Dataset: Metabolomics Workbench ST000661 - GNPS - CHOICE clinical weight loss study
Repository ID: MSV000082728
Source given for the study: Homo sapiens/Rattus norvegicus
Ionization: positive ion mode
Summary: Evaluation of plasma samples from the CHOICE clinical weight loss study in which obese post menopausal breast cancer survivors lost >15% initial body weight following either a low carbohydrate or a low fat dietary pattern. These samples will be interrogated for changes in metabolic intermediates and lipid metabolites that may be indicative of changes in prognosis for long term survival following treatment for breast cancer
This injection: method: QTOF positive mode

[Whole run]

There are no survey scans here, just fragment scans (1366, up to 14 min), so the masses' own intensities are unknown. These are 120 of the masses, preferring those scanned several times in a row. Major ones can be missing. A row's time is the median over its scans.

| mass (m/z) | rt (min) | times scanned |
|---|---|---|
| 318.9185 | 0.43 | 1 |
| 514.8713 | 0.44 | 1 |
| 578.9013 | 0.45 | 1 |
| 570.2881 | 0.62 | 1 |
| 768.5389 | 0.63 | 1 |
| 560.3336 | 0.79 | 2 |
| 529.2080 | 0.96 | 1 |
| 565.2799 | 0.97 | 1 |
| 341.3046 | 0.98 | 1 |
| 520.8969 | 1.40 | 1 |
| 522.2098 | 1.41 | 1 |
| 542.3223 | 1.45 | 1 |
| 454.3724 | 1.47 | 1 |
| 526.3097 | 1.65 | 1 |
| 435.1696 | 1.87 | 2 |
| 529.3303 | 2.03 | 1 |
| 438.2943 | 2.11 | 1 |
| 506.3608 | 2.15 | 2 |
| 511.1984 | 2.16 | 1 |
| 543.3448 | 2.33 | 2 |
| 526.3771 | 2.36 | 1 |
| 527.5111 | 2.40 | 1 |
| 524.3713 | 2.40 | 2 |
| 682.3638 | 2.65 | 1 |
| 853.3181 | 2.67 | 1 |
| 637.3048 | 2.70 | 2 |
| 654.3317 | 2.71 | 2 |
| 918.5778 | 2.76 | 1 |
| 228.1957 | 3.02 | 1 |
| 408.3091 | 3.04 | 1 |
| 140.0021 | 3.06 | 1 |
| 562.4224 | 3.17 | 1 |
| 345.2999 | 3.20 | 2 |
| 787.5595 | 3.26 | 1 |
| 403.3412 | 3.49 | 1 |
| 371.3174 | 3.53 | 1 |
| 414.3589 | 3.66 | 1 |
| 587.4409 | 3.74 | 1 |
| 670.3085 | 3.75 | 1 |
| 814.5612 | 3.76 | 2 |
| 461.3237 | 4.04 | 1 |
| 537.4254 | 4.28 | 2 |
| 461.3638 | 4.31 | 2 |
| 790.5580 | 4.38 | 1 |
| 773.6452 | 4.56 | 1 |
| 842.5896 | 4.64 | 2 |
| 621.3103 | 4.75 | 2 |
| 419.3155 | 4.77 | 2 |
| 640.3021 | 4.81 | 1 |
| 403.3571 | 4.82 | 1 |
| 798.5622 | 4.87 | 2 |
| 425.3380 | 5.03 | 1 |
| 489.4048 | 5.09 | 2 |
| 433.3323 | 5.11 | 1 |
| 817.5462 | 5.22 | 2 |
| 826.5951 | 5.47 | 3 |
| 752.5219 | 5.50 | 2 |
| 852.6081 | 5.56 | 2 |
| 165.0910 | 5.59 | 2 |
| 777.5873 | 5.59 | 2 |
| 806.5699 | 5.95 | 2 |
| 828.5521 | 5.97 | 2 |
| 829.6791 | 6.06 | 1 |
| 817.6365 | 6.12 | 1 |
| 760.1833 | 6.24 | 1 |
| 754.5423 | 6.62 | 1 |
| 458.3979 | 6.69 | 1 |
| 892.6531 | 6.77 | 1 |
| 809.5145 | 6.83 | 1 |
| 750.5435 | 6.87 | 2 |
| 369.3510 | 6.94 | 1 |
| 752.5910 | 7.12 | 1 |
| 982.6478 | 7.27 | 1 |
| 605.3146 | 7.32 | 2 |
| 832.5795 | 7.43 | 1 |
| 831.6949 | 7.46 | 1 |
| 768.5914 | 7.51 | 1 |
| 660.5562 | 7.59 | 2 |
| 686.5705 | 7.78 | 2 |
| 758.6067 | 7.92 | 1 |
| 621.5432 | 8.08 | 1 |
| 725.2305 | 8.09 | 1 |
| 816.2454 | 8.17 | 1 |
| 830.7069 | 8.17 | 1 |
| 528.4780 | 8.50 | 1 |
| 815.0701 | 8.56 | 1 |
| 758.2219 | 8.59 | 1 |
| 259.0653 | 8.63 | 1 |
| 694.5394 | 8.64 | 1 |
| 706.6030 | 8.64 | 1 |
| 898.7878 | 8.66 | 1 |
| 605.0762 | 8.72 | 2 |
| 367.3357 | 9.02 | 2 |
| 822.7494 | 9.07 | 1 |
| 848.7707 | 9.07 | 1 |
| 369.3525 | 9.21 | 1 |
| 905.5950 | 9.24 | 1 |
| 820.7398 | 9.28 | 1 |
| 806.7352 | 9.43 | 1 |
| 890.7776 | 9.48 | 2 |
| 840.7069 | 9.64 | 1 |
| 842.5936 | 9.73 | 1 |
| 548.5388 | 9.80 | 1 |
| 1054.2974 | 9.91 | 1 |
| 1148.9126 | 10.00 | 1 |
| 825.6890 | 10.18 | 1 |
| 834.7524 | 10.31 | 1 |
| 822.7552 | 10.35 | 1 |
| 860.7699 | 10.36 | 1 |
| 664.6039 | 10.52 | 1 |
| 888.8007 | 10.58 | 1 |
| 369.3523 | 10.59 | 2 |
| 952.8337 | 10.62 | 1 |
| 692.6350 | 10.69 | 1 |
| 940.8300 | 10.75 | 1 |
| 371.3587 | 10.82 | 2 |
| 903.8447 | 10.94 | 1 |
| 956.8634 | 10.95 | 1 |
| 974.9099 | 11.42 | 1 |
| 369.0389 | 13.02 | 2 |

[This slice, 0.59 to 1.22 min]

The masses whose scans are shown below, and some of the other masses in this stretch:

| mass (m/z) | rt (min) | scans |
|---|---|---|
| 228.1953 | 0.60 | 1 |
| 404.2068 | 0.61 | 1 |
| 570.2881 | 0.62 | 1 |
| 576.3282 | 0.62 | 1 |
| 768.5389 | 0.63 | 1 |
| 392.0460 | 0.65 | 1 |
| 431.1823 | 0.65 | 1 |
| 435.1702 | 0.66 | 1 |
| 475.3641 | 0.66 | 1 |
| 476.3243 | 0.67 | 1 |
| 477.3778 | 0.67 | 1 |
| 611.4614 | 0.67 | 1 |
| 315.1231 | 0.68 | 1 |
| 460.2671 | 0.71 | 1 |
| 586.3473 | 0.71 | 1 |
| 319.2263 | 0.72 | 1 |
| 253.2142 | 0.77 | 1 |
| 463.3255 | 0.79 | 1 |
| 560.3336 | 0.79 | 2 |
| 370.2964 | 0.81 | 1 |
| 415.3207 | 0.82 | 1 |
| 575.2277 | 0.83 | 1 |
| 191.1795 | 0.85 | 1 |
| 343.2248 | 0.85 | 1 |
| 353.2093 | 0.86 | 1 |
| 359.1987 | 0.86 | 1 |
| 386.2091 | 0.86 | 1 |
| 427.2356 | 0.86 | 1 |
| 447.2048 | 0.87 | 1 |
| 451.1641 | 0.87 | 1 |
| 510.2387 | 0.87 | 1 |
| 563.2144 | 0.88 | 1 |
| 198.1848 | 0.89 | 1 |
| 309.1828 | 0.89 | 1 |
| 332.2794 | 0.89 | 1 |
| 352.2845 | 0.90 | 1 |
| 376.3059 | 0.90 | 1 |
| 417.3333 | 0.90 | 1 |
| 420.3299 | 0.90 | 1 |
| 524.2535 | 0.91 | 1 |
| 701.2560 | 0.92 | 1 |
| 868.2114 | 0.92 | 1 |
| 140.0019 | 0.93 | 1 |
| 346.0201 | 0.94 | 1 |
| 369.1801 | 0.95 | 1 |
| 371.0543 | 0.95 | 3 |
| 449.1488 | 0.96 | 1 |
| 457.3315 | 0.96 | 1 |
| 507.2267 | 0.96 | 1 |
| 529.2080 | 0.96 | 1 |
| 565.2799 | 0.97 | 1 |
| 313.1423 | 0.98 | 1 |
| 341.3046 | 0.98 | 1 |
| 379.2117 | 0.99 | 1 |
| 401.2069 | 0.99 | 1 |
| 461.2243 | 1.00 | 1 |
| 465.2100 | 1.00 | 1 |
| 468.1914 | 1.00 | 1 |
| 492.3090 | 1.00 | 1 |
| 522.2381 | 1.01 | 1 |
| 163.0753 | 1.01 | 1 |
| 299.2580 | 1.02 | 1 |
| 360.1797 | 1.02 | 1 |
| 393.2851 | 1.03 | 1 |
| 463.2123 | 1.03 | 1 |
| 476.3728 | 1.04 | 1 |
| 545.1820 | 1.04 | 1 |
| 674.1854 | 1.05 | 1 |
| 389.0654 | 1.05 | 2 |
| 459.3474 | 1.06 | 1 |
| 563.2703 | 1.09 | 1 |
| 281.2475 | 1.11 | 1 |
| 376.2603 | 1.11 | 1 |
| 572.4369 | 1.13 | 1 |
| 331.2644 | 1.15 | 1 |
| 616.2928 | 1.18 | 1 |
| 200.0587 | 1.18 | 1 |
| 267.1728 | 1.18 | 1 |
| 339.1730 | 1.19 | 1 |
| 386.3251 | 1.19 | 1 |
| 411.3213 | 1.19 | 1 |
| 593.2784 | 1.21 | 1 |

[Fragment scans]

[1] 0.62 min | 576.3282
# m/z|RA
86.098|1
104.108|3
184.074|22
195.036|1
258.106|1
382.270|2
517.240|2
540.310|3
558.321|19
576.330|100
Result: C28H51NO9P+; most likely C28H50NO9P as [M+H]+. No structure assigned. Estimated probability 0.93. Class: Glycerophospholipids.
Peak formulas, by exact mass:
104.108 = C5H14NO+
184.074 = C5H15NO4P+
382.270 = C18H41NO5P+
540.310 = C28H47NO7P+ (loss of 2 H2O)
558.321 = C28H49NO8P+ (loss of H2O)
576.330 = C28H51NO9P+ (precursor)

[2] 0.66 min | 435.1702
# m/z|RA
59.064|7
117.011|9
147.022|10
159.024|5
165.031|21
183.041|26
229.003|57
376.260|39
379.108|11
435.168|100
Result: C19H33O7P2+; most likely C19H32O7P2 as [M+H]+. No structure assigned. Estimated probability 0.83. Class: Benzene and substituted derivatives. A better scan would help confirm this.
Peak formulas, by exact mass:
147.022 = C5H8O3P+
165.031 = C5H10O4P+
229.003 = C5H11O6P2+
379.108 = C15H25O7P2+ (loss of C4H8)
435.168 = C19H33O7P2+ (precursor)
Ranked candidates for C19H32O7P2 [M+H]+:
CC(C)(C)c1ccc(OP2OCC(CO)(COP(O)O)CO2)c(C(C)(C)C)c1 (in silico): 0.16
other: 0.84

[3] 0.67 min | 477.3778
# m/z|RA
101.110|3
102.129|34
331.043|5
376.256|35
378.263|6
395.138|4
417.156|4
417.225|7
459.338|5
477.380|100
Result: By mass alone: 102.129 C6H16N+.

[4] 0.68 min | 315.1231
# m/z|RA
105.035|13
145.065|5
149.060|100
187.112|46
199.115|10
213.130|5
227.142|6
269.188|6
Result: Tentatively Diethylene glycol dibenzoate, O=C(OCCOCCOC(=O)c1ccccc1)c1ccccc1 (C18H18O5, [M+H]+). Estimated probability 0.66.
Peak formulas, by exact mass:
145.065 = C10H9O+
149.060 = C9H9O2+
187.112 = C13H15O+
Ranked candidates for C18H18O5 [M+H]+:
Diethylene glycol dibenzoate, O=C(OCCOCCOC(=O)c1ccccc1)c1ccccc1: 0.66
other: 0.34

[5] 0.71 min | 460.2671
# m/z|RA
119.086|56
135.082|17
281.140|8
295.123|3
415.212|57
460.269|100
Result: Ion formula probably C26H38NO6+. Estimated probability 0.59.
Peak formulas, by exact mass:
119.086 = C9H11+
281.140 = C15H21O5+
415.212 = C24H31O6+ (loss of C2H7N)
460.269 = C26H38NO6+ (precursor)

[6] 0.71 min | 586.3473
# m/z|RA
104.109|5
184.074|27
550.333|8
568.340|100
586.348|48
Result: Mass differences fit H2O to 568.340. Candidate ion formulas, none certain: C28H54NNaO8P+, score 0.34.

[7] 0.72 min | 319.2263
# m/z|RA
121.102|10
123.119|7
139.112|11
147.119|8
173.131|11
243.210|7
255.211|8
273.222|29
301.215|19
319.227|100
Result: The ion is C20H31O3+.

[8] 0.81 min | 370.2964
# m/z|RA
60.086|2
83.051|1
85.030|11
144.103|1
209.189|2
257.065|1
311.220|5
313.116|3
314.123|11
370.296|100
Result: Ion formula probably C21H40NO4+. A better scan would help confirm this.

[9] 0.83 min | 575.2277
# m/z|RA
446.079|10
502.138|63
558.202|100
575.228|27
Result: Mass differences fit NH3 to 558.202. Candidate ion formulas, none certain: C34H31N4O5+, score 0.19.

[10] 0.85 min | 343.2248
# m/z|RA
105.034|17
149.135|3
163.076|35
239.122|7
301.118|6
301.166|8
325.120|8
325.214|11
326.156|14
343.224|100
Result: [M+Na]+ of C20H32O3, probably Grindelic acid, CC1=CCC2C(C)(C)CCCC2(C)C12CCC(C)(CC(=O)O)O2. Estimated probability 0.75.
Peak formulas, by exact mass:
105.034 = C7H5O+
163.076 = C10H11O2+
325.214 = C20H30NaO2+ (loss of H2O)
343.224 = C20H32NaO3+ (precursor)
Ranked candidates for C20H32O3 [M+Na]+:
Grindelic acid, CC1=CCC2C(C)(C)CCCC2(C)C12CCC(C)(CC(=O)O)O2: 0.75
other: 0.25

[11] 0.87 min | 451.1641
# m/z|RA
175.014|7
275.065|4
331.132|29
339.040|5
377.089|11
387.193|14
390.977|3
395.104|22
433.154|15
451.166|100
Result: Mass differences fit H2O to 433.154, C4H8 to 395.104.

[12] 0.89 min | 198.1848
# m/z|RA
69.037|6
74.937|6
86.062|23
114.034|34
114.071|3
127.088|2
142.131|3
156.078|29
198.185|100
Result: Ion formula probably C12H24NO+.

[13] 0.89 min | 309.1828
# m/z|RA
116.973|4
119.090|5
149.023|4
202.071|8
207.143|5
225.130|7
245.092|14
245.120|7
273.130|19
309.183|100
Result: Ion formula probably C16H30KO3+. Another ion of the same compound would help confirm this.

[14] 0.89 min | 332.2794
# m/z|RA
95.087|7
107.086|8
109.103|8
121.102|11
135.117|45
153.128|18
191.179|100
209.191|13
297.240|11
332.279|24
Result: The ion is C18H38NO4+. A better scan would help confirm this. Some main peaks are unassigned, so the spectrum may be mixed.

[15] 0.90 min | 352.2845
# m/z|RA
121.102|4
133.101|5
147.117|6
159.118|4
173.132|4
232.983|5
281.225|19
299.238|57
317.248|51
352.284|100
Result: C21H38NO3+; most likely C21H34O3 as [M+NH4]+. No structure assigned. Estimated probability 0.89. Class: Steroids and steroid derivatives.
Peak formulas, by exact mass:
121.102 = C9H13+
133.101 = C10H13+
147.117 = C11H15+
159.118 = C12H15+
173.132 = C13H17+
299.238 = C21H31O+ (loss of 2 H2O + NH3)
317.248 = C21H33O2+ (loss of H2O + NH3)
352.284 = C21H38NO3+ (precursor)
Ranked candidates for C21H34O3 [M+NH4]+:
5alpha-pregnan-3alpha,11beta-diol-20-one, CC(=O)C1CCC2C3CCC4CC(O)CCC4(C)C3C(O)CC12C: 0.14
CC(=O)C1CCC2C3CC(O)C4CC(O)CCC4(C)C3CCC12C: 0.10
3alpha,12alpha-Dihydroxy-5beta-pregnan-20-one, CC(=O)C1CCC2C3CCC4CC(O)CCC4(C)C3CC(O)C12C: 0.04
CC(=O)C1(O)CCC2C3CCC4CC(O)CCC4(C)C3CCC21C: 0.04
other: 0.68

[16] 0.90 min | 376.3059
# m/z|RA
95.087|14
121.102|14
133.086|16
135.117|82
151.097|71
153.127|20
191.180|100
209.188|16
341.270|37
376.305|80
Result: Ion formula probably C20H42NO5+. Estimated probability 0.75.
Peak formulas, by exact mass:
121.102 = C9H13+
135.117 = C10H15+
151.097 = C6H15O4+
153.127 = C10H17O+
191.180 = C14H23+
341.270 = C20H37O4+ (loss of H2O + NH3)
376.305 = C20H42NO5+ (precursor)

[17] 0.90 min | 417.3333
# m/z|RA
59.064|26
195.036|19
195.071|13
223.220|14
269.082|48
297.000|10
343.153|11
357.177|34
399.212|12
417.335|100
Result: Ion formula probably C22H45N2O5+. Another ion of the same compound would help confirm this.

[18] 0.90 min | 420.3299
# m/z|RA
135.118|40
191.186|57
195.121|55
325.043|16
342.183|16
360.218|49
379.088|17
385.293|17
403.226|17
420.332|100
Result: Ion formula probably C22H46NO6+. A better scan would help confirm this.

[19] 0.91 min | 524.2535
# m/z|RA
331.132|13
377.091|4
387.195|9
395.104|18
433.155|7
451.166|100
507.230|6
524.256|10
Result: Unknown.

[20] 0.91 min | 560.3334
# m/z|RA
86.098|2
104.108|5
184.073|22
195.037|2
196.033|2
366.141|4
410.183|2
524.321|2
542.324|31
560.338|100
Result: Mass differences fit H2O to 542.324. Candidate ion formulas, none certain: C30H46N3O7+, score 0.55. If right, neutral C30H45N3O7, [M+H]+.

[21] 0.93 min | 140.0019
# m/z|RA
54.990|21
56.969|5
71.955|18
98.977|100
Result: Likely inorganic or metal-containing ion. Estimated probability 0.80.

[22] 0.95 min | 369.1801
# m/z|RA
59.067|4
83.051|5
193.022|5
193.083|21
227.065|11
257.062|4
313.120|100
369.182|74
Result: Ion formula probably C21H25N2O4+. A better scan would help confirm this. Estimated probability 0.60.
Peak formulas, by exact mass:
313.120 = C17H17N2O4+ (loss of C4H8)
369.182 = C21H25N2O4+ (precursor)

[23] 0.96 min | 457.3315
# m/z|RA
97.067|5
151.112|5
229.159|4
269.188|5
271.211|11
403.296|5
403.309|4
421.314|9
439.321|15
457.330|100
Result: The ion is C29H45O4+.

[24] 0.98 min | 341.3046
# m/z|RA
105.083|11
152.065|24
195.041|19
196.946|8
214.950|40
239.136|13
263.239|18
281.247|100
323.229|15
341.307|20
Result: Ion formula probably C21H41O3+. A better scan would help confirm this.

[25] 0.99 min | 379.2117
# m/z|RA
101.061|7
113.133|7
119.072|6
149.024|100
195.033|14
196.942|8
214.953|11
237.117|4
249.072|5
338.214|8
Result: Ion formula probably C21H31O6+. Estimated probability 0.59. Class: Benzene and substituted derivatives.
Peak formulas, by exact mass:
101.061 = C5H9O2+
113.133 = C8H17+
149.024 = C8H5O3+

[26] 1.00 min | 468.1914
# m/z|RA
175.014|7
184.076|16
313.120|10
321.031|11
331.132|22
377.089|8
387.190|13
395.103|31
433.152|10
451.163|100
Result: Candidate ion formulas, none certain: C21H31N3O7P+, score 0.18.

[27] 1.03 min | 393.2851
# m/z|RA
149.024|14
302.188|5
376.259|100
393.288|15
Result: Tentatively CC(C)(C)C(=O)Nc1cc(NC(=O)C(C)(C)C)cc(NC(=O)C(C)(C)C)c1 (C21H33N3O3, [M+NH4]+). Estimated probability 0.63. Class: Benzene and substituted derivatives.
Peak formulas, by exact mass:
149.024 = C8H5O3+
376.259 = C21H34N3O3+ (loss of NH3)
393.288 = C21H37N4O3+ (precursor)
Ranked candidates for C21H33N3O3 [M+NH4]+:
CC(C)(C)C(=O)Nc1cc(NC(=O)C(C)(C)C)cc(NC(=O)C(C)(C)C)c1: 0.63
N-[3,5-bis(2-methylbutanoylamino)phenyl]-2-methylbutanamide, CCC(C)C(=O)Nc1cc(NC(=O)C(C)CC)cc(NC(=O)C(C)CC)c1: 0.05
other: 0.32

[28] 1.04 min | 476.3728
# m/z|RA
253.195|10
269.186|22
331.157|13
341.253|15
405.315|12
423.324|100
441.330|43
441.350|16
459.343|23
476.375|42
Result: The ion is C29H50NO4+.

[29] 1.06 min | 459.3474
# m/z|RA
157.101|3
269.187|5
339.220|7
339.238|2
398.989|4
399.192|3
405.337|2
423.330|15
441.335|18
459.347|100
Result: Ion formula probably C29H47O4+. A better scan would help confirm this.

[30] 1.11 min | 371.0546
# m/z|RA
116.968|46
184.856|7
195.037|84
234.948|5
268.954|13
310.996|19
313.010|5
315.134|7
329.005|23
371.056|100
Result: Likely metal adduct ion. Estimated probability 0.78.

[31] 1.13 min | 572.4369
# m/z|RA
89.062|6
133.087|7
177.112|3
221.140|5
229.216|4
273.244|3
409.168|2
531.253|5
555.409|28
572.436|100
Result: Ion formula probably C28H62NO10+. The call may need more than this one scan. Estimated probability 0.75.
Peak formulas, by exact mass:
133.087 = C6H13O3+
177.112 = C8H17O4+
221.140 = C10H21O5+
229.216 = C14H29O2+
273.244 = C16H33O3+
555.409 = C28H59O10+ (loss of NH3)
572.436 = C28H62NO10+ (precursor)
Ranked candidates for C28H58O10 [M+NH4]+:
CCCCCCCCCCOCCOCCOCCOCCOCCOCCOCCOCCOCCO: 0.31
other: 0.69

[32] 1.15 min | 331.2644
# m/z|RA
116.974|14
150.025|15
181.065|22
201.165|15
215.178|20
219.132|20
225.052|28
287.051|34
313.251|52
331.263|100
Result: Ion formula probably C22H35O2+. A better scan would help confirm this.

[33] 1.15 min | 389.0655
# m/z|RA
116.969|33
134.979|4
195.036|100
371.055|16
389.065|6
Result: The ion at 195.036 would be the monomer if this is a proton-bound dimer. Mass differences fit H2O to 371.055.

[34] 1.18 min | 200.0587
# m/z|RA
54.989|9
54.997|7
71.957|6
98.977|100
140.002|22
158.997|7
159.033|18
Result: Probably not a sample metabolite as such: calcium adduct ion, CaC7H14NO3+. Estimated probability 0.58.

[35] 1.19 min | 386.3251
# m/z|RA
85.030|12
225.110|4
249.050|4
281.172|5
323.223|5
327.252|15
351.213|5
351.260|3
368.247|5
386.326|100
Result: Ion formula probably C22H44NO4+. A better scan would help confirm this.

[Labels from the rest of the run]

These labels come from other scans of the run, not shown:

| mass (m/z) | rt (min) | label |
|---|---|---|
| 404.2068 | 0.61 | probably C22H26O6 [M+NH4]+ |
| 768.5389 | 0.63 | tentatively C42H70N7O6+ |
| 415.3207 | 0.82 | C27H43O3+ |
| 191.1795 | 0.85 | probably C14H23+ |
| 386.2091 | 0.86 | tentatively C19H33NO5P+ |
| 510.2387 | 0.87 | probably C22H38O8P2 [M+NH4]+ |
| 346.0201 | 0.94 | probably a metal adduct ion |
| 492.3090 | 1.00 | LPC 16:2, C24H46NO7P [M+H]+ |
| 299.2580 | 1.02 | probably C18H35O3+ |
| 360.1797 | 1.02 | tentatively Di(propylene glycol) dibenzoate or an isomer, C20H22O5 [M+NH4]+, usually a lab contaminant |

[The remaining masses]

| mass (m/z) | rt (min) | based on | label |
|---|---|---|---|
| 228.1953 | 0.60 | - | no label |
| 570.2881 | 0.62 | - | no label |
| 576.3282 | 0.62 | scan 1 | probably C28H50NO9P [M+H]+ |
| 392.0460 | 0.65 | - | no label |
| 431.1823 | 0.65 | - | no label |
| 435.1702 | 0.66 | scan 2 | probably C19H32O7P2 [M+H]+ |
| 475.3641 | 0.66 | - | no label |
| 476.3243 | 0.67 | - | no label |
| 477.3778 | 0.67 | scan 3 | no label |
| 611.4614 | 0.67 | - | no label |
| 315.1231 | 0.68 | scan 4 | tentatively Diethylene glycol dibenzoate, C18H18O5 [M+H]+, usually a lab contaminant |
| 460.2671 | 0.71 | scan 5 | tentatively C26H38NO6+ |
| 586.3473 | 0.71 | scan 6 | no label |
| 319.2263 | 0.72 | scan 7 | probably C20H31O3+ |
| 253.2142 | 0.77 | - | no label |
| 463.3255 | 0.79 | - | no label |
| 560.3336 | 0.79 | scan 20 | no label |
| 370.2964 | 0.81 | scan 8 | tentatively C21H40NO4+ |
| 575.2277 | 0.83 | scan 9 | no label |
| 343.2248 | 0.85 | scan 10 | likely Grindelic acid, C20H32O3 [M+Na]+ |
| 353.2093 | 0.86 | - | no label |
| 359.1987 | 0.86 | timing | probably [M+K]+ of the molecule that gives 343.2248 (likely Grindelic acid) |
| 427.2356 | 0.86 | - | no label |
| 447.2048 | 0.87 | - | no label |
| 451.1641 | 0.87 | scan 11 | no label |
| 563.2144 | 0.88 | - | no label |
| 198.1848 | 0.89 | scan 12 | tentatively C12H24NO+ |
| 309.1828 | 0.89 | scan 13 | tentatively C16H30KO3+ |
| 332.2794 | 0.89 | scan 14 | probably C18H38NO4+ (the spectrum may be mixed) |
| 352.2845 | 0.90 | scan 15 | probably C21H34O3 [M+NH4]+ |
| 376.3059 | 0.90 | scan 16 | tentatively C20H42NO5+ |
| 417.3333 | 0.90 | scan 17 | tentatively C22H45N2O5+ |
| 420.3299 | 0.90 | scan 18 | tentatively C22H46NO6+ |
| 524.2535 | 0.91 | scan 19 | no label |
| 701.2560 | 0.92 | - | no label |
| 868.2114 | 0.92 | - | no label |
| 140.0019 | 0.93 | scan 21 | probably an inorganic or metal-containing ion |
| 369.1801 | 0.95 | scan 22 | tentatively C21H25N2O4+ |
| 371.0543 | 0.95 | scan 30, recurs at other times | probably a metal adduct ion (perhaps background, or a peak's tail) |
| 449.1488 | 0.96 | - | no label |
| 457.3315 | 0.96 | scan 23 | probably C29H45O4+ |
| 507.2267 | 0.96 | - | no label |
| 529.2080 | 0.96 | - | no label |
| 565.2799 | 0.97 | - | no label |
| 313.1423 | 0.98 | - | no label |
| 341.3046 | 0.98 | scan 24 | tentatively C21H41O3+ |
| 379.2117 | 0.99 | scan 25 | tentatively C21H31O6+ |
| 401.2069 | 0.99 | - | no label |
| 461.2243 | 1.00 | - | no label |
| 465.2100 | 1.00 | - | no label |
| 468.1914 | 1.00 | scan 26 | no label |
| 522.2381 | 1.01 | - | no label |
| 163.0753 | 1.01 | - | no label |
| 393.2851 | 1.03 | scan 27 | tentatively CC(C)(C)C(=O)Nc1cc(NC(=O)C(C)(C)C)cc(NC(=O)C(C)(C)C)c1, C21H33N3O3 [M+NH4]+, usually a lab contaminant |
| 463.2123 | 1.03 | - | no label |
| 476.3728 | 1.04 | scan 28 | probably C29H50NO4+ |
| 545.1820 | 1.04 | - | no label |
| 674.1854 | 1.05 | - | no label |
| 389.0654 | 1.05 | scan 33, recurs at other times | no label (perhaps background, or a peak's tail) |
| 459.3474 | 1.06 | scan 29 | tentatively C29H47O4+ |
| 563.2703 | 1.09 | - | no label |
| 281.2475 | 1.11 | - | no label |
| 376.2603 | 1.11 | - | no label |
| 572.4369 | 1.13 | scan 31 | tentatively C28H62NO10+ |
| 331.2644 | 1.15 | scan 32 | tentatively C22H35O2+ |
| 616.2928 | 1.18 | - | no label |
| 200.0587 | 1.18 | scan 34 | probably a calcium adduct ion |
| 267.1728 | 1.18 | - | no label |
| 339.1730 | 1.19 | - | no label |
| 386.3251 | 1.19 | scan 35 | tentatively C22H44NO4+ |
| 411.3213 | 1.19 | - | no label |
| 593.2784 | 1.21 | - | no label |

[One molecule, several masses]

- At 0.85 min, 2 masses probably come from one molecule, likely Grindelic acid (C20H32O3): 343.2248 [M+Na]+ and 359.1987 [M+K]+.